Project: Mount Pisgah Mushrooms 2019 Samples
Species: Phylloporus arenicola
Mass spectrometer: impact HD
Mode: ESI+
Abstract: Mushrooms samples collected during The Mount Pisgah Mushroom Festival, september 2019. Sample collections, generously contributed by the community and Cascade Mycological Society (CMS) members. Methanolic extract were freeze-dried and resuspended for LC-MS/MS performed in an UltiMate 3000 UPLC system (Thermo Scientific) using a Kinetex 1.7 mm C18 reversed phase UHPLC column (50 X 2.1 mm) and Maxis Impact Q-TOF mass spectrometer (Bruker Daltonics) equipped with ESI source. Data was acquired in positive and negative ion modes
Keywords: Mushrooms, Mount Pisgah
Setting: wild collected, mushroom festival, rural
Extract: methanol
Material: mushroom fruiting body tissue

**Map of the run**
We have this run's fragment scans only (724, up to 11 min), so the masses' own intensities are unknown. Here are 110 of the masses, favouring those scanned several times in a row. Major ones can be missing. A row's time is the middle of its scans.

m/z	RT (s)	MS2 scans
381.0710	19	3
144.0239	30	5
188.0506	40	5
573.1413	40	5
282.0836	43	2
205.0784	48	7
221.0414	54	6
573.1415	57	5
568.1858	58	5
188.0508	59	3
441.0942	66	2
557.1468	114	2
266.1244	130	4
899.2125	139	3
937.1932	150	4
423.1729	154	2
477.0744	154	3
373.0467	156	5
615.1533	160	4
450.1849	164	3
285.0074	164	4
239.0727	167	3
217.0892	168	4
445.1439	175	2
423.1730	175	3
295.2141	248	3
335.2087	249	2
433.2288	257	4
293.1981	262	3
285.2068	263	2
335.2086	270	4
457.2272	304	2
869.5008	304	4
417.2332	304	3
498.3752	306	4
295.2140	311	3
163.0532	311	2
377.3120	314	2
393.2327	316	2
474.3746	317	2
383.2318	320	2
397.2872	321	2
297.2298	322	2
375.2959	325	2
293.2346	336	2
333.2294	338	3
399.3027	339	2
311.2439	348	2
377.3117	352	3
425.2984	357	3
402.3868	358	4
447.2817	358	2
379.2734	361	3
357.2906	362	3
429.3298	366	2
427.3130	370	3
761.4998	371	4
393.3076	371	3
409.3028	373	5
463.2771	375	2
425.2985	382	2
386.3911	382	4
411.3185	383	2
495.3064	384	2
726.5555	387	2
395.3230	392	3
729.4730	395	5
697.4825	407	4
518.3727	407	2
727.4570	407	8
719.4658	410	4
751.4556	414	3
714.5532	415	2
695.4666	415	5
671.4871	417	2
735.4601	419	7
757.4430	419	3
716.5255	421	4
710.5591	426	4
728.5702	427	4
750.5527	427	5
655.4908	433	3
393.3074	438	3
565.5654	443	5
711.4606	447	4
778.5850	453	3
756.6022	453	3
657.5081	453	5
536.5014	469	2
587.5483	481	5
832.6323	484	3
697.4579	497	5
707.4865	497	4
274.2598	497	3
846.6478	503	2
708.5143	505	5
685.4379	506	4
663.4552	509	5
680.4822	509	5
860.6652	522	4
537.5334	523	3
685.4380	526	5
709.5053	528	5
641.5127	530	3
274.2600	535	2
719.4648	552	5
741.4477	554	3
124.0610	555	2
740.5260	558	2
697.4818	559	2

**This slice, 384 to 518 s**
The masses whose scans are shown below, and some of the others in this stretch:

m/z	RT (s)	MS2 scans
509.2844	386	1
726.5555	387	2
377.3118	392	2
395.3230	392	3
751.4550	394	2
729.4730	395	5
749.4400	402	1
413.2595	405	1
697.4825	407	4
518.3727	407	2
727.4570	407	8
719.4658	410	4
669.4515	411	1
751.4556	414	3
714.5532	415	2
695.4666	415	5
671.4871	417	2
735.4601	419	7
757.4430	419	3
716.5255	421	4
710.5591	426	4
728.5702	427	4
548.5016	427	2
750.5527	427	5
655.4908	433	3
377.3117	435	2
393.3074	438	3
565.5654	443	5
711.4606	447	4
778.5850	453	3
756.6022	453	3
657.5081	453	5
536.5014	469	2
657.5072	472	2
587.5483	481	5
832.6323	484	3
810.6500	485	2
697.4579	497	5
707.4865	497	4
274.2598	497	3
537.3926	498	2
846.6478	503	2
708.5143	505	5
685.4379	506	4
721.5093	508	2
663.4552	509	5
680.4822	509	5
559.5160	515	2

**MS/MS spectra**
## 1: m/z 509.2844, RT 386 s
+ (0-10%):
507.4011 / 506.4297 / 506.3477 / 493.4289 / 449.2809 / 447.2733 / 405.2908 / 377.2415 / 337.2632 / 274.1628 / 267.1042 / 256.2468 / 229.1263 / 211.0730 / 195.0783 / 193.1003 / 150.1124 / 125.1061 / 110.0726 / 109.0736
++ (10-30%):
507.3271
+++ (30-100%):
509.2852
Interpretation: Mass differences fit C5H8O4 to 377.2415. By mass alone: 150.1124 C6H16NO3+. No formula scored well. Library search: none.

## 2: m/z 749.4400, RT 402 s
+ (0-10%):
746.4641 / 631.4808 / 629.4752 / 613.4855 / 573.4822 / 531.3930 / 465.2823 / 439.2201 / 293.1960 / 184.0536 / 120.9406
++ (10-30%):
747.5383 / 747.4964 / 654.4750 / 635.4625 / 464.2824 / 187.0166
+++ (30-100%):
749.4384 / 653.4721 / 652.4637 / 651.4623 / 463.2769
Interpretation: Ion formula probably C39H67NaO10P+. (p = 0.59).
Peaks:
749.4384 C39H67NaO10P+ (precursor)
653.4721 C39H66NaO6+ (HO4P lost)
651.4623 C39H64NaO6+ (H3PO4 lost)
629.4752 C37H66NaO6+
531.3930 C31H57NaO3P+
439.2201 C21H37NaO6P+
293.1960 C14H29O6+

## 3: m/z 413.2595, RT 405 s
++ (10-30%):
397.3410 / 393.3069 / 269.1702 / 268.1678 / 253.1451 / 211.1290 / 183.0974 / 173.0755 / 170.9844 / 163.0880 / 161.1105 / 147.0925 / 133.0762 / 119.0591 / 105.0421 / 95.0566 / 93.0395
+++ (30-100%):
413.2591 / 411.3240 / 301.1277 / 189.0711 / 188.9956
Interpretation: By mass alone: 133.0762 C8H9N2+. No formula scored well. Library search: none.

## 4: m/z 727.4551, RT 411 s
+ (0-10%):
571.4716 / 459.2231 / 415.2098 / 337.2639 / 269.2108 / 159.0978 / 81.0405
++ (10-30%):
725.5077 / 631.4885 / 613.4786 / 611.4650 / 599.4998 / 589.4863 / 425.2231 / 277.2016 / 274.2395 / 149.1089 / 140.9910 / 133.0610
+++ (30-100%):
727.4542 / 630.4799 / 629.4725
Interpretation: Ion formula probably C37H69NaO10P+. (p = 0.61).
Peaks:
727.4542 C37H69NaO10P+ (precursor)
631.4885 C37H68NaO6+ (HO4P lost)
630.4799 C37H67NaO6+•
629.4725 C37H66NaO6+ (H3PO4 lost)
571.4716 C35H64NaO4+
415.2098 C17H36O9P+
277.2016 C14H29O5+
269.2108 C16H29O3+

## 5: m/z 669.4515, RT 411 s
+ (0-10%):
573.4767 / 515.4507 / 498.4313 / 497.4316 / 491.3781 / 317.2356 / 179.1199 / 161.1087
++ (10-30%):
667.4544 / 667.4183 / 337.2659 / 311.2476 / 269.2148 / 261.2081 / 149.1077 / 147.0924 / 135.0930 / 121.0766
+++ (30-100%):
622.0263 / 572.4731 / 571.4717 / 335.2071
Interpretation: Mass differences fit H3PO4 to 571.4717. By mass alone: 149.1077 C9H13N2+. No formula scored well. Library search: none.

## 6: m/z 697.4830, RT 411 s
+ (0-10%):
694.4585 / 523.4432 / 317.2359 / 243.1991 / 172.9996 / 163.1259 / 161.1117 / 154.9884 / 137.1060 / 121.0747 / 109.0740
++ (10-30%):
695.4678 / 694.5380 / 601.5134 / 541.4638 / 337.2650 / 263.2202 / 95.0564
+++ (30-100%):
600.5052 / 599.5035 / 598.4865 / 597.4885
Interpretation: Likely formula C39H69O8P ([M+H]+, ion C39H70O8P+). (p = 0.89). Likely class: Glycerophospholipids.
Peaks:
599.5035 C39H67O4+ (H3PO4 lost)
597.4885 C39H65O4+
541.4638 C36H61O3+
172.9996 C6H6O4P+
154.9884 C6H4O3P+

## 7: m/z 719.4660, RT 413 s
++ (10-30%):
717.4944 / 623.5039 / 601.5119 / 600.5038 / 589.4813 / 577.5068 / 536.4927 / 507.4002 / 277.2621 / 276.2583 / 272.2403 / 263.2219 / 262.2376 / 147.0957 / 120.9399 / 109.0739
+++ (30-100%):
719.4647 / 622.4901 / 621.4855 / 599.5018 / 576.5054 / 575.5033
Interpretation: Appears at about the same time as scan 6, and together they fit one molecule, C39H69O8P, as [M+H]+ there and [M+Na]+ here. Likely the lipid PA 36:4 (C39H69O8P, [M+Na]+). A better scan would help confirm this. (p = 0.76).
Peaks:
719.4647 C39H69NaO8P+ (precursor)
623.5039 C39H68NaO4+ (HO4P lost)
622.4901 C39H67NaO4+•
621.4855 C39H66NaO4+ (H3PO4 lost)
599.5018 C37H68NaO4+
507.4002 C29H56NaO5+
263.2219 C14H31O4+

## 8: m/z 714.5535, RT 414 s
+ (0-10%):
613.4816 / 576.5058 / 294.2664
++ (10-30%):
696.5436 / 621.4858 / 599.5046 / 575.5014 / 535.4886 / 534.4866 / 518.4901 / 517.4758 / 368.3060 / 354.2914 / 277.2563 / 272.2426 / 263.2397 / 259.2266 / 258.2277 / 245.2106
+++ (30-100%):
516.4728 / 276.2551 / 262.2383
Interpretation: Tentatively the lipid HexCer 34:2;O3 (C40H75NO9, [M+H]+). (p = 0.68).
Peaks:
696.5436 C40H74NO8+ (H2O lost)
613.4816 C39H65O5+
599.5046 C39H67O4+
575.5014 C37H67O4+
535.4886 C38H63O+
534.4866 C34H64NO3+
368.3060 C26H40O+•
354.2914 C25H38O+•
262.2383 C14H32NO3+
259.2266 C15H31O3+
245.2106 C14H29O3+

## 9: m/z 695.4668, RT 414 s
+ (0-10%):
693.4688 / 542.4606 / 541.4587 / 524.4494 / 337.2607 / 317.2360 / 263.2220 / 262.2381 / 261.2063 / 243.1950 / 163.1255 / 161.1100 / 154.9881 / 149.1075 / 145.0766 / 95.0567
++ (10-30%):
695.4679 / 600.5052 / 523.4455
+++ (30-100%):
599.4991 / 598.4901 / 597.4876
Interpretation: Ion formula probably C39H68O8P+. (p = 0.60).
Peaks:
695.4679 C39H68O8P+ (precursor)
597.4876 C39H65O4+ (H3PO4 lost)
541.4587 C36H61O3+
263.2220 C14H31O4+
261.2063 C14H29O4+
243.1950 C14H27O3+

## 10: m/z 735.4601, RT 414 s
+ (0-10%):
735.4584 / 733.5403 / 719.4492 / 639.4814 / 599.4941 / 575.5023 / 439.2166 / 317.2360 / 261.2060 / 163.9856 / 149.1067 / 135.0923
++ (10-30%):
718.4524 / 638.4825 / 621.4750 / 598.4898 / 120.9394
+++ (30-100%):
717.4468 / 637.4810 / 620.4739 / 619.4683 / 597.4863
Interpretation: Ion formula probably C39H69NaO9P+. A better scan would help confirm this.

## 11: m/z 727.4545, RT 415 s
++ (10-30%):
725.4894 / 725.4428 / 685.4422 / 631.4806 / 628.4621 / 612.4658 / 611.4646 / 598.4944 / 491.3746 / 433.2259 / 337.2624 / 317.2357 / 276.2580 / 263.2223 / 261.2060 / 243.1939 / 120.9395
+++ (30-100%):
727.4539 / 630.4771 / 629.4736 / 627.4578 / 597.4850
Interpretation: Mass differences fit C2H2O to 685.4422, H3PO4 to 629.4736. No formula scored well. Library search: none.

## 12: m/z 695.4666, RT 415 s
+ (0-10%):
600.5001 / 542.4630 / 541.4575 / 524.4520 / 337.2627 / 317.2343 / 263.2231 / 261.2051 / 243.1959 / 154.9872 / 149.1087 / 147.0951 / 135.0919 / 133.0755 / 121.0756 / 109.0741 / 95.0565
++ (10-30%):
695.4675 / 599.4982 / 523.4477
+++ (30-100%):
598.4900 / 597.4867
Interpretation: Ion formula probably C39H68O8P+. (p = 0.60).
Peaks:
695.4675 C39H68O8P+ (precursor)
597.4867 C39H65O4+ (H3PO4 lost)
263.2231 C14H31O4+
261.2051 C14H29O4+

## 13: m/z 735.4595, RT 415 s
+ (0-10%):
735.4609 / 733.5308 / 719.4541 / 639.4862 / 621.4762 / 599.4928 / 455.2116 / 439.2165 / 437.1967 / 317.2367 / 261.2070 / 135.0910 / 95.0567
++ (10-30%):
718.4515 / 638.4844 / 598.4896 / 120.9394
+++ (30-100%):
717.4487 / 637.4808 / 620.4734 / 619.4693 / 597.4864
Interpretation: Ion formula probably C39H69NaO9P+. A better scan would help confirm this.

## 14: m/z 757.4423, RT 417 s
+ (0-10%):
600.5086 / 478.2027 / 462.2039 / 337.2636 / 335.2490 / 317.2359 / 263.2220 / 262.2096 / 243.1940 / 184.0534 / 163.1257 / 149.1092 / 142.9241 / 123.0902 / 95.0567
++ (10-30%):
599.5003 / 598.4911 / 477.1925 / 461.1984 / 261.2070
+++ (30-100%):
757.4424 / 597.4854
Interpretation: No formula scored well. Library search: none.

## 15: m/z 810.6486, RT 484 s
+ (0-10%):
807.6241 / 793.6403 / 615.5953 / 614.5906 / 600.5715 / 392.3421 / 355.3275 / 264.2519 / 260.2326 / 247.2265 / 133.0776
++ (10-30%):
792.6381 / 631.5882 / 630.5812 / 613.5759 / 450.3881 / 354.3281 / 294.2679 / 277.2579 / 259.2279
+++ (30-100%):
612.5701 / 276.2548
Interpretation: Mass differences fit H2O to 792.6381, C6H12O6 to 630.5812. No formula scored well. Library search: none.

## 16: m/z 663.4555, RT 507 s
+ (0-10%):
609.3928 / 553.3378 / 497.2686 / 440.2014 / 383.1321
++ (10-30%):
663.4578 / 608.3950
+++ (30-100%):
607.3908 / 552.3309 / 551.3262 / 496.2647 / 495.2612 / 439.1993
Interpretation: Ion formula probably C42H64O4P+. Another ion of the same compound would help confirm this.

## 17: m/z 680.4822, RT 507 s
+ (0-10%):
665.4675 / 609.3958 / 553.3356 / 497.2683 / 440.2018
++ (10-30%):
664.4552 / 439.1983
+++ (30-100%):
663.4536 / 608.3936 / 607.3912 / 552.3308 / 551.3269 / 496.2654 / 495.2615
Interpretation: Likely Tris(2,4-di-tert-butylphenyl)phosphate, CC(C)(C)c1ccc(OP(=O)(Oc2ccc(C(C)(C)C)cc2C(C)(C)C)Oc2ccc(C(C)(C)C)cc2C(C)(C)C)c(C(C)(C)C)c1 (C42H63O4P, [M+NH4]+).

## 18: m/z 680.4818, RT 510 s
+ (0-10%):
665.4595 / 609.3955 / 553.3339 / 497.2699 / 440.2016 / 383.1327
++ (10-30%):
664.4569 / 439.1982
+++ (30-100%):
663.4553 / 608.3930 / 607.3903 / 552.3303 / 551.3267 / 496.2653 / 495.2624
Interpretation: Likely Tris(2,4-di-tert-butylphenyl)phosphate, CC(C)(C)c1ccc(OP(=O)(Oc2ccc(C(C)(C)C)cc2C(C)(C)C)Oc2ccc(C(C)(C)C)cc2C(C)(C)C)c(C(C)(C)C)c1 (C42H63O4P, [M+NH4]+).

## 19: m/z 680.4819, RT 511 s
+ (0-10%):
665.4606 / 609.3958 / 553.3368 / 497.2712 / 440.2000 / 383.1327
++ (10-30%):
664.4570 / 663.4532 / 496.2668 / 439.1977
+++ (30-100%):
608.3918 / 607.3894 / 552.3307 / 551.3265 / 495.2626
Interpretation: Ion formula probably C42H67NO4P+.

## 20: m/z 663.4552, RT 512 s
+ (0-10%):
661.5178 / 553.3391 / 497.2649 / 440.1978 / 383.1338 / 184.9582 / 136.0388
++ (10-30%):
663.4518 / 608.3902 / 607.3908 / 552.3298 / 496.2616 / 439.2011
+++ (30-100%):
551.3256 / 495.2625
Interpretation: Comes out with scan 17, and the two masses fit one molecule, C42H63O4P, as [M+NH4]+ there and [M+H]+ here. So this ion is probably C42H64O4P+.

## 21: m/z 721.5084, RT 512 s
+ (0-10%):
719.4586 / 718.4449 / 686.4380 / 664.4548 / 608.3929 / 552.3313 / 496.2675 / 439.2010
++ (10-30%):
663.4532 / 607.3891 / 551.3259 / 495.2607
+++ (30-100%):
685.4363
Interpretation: Ion formula probably C44H70N2O4P+. Another ion of the same compound would help confirm this. Much of the strong signal is not assigned to this ion.

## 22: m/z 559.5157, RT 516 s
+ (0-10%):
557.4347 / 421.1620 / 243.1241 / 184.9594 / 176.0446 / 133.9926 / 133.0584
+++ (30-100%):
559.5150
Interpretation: Reads as inorganic or metal-containing ion. A better scan would help confirm this. (p = 0.78)

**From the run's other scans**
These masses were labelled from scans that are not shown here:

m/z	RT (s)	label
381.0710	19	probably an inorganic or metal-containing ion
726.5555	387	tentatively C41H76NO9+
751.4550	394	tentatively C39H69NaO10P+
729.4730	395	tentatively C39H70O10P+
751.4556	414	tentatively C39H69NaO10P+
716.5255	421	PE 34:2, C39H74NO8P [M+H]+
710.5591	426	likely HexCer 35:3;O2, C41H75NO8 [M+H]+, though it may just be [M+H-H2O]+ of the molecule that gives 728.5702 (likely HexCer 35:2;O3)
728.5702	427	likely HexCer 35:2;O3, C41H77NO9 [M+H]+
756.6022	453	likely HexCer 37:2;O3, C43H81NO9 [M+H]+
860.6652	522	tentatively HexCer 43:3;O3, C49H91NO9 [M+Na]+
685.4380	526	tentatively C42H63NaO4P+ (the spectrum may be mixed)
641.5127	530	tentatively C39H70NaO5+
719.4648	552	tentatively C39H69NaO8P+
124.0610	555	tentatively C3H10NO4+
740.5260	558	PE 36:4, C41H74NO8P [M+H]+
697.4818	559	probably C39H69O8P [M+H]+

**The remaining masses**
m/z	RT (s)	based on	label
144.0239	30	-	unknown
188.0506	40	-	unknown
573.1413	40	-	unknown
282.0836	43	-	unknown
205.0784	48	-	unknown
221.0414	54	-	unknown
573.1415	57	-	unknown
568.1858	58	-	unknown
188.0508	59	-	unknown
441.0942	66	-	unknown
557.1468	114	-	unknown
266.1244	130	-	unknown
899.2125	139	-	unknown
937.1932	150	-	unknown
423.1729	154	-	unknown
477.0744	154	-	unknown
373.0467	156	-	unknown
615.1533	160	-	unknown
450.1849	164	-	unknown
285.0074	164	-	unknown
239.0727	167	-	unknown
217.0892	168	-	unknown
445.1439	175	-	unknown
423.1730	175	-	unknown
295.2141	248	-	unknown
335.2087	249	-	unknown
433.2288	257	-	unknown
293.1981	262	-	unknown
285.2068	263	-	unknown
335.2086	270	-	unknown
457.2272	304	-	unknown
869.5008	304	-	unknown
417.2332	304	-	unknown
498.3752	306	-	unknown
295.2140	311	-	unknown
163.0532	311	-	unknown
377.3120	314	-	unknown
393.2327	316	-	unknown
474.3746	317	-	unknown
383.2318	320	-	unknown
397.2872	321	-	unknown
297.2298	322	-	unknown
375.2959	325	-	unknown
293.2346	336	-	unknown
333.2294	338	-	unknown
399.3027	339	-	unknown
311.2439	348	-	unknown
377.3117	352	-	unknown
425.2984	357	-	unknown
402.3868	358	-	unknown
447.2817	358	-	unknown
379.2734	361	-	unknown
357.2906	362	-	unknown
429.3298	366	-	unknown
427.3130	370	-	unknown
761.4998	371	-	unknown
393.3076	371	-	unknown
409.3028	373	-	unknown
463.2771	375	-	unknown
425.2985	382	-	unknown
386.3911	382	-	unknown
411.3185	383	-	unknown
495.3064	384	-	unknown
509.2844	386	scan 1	unknown
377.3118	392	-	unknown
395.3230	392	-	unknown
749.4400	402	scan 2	tentatively C39H67NaO10P+
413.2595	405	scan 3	unknown
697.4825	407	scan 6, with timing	probably [M+H]+ of the molecule that gives 719.4658 (likely PA 36:4)
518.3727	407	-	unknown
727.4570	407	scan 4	tentatively C37H69NaO10P+
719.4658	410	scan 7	likely PA 36:4, C39H69O8P [M+Na]+
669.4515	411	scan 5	unknown
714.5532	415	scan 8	tentatively HexCer 34:2;O3, C40H75NO9 [M+H]+
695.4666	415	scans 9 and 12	tentatively C39H68O8P+
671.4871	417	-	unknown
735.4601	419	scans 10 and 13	tentatively C39H69NaO9P+
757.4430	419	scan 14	unknown
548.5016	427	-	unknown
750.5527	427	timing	probably [M+Na]+ of the molecule that gives 728.5702 (likely HexCer 35:2;O3)
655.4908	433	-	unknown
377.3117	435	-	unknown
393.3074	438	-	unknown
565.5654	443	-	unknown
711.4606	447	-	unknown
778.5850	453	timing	probably [M+Na]+ of the molecule that gives 756.6022 (likely HexCer 37:2;O3)
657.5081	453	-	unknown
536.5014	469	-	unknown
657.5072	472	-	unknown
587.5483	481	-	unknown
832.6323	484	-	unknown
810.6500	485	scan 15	unknown
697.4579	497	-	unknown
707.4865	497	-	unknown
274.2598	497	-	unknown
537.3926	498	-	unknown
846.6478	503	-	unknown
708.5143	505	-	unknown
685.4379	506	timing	probably [M+Na]+ of the molecule that gives 680.4822 (likely Tris(2,4-di-tert-butylphenyl)phosphate), usually a lab contaminant
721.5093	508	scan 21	tentatively C44H70N2O4P+ (the spectrum may be mixed)
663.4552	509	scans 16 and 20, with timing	probably [M+H]+ of the molecule that gives 680.4822 (likely Tris(2,4-di-tert-butylphenyl)phosphate), usually a lab contaminant
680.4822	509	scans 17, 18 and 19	likely Tris(2,4-di-tert-butylphenyl)phosphate, C42H63O4P [M+NH4]+, usually a lab contaminant
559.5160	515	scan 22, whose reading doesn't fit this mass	unknown
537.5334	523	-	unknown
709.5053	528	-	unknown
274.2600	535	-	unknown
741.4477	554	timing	probably [M+2Na-H]+ of the molecule that gives 697.4818 (C39H69O8P)

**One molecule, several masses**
- At 410 s, 2 masses probably come from one molecule, likely PA 36:4 (C39H69O8P): 719.4658 [M+Na]+ and 697.4825 [M+H]+.
- At 427 s, 2 masses probably come from one molecule, likely HexCer 35:2;O3 (C41H77NO9): 728.5702 [M+H]+ and 750.5527 [M+Na]+.
- At 453 s, 2 masses probably come from one molecule, likely HexCer 37:2;O3 (C43H81NO9): 756.6022 [M+H]+ and 778.5850 [M+Na]+.
- At 509 s, 3 masses probably come from one molecule, likely Tris(2,4-di-tert-butylphenyl)phosphate (C42H63O4P), usually a lab contaminant: 680.4822 [M+NH4]+, 663.4552 [M+H]+ and 685.4379 [M+Na]+.
- At 559 s, 2 masses probably come from one molecule, C39H69O8P: 697.4818 [M+H]+ and 741.4477 [M+2Na-H]+.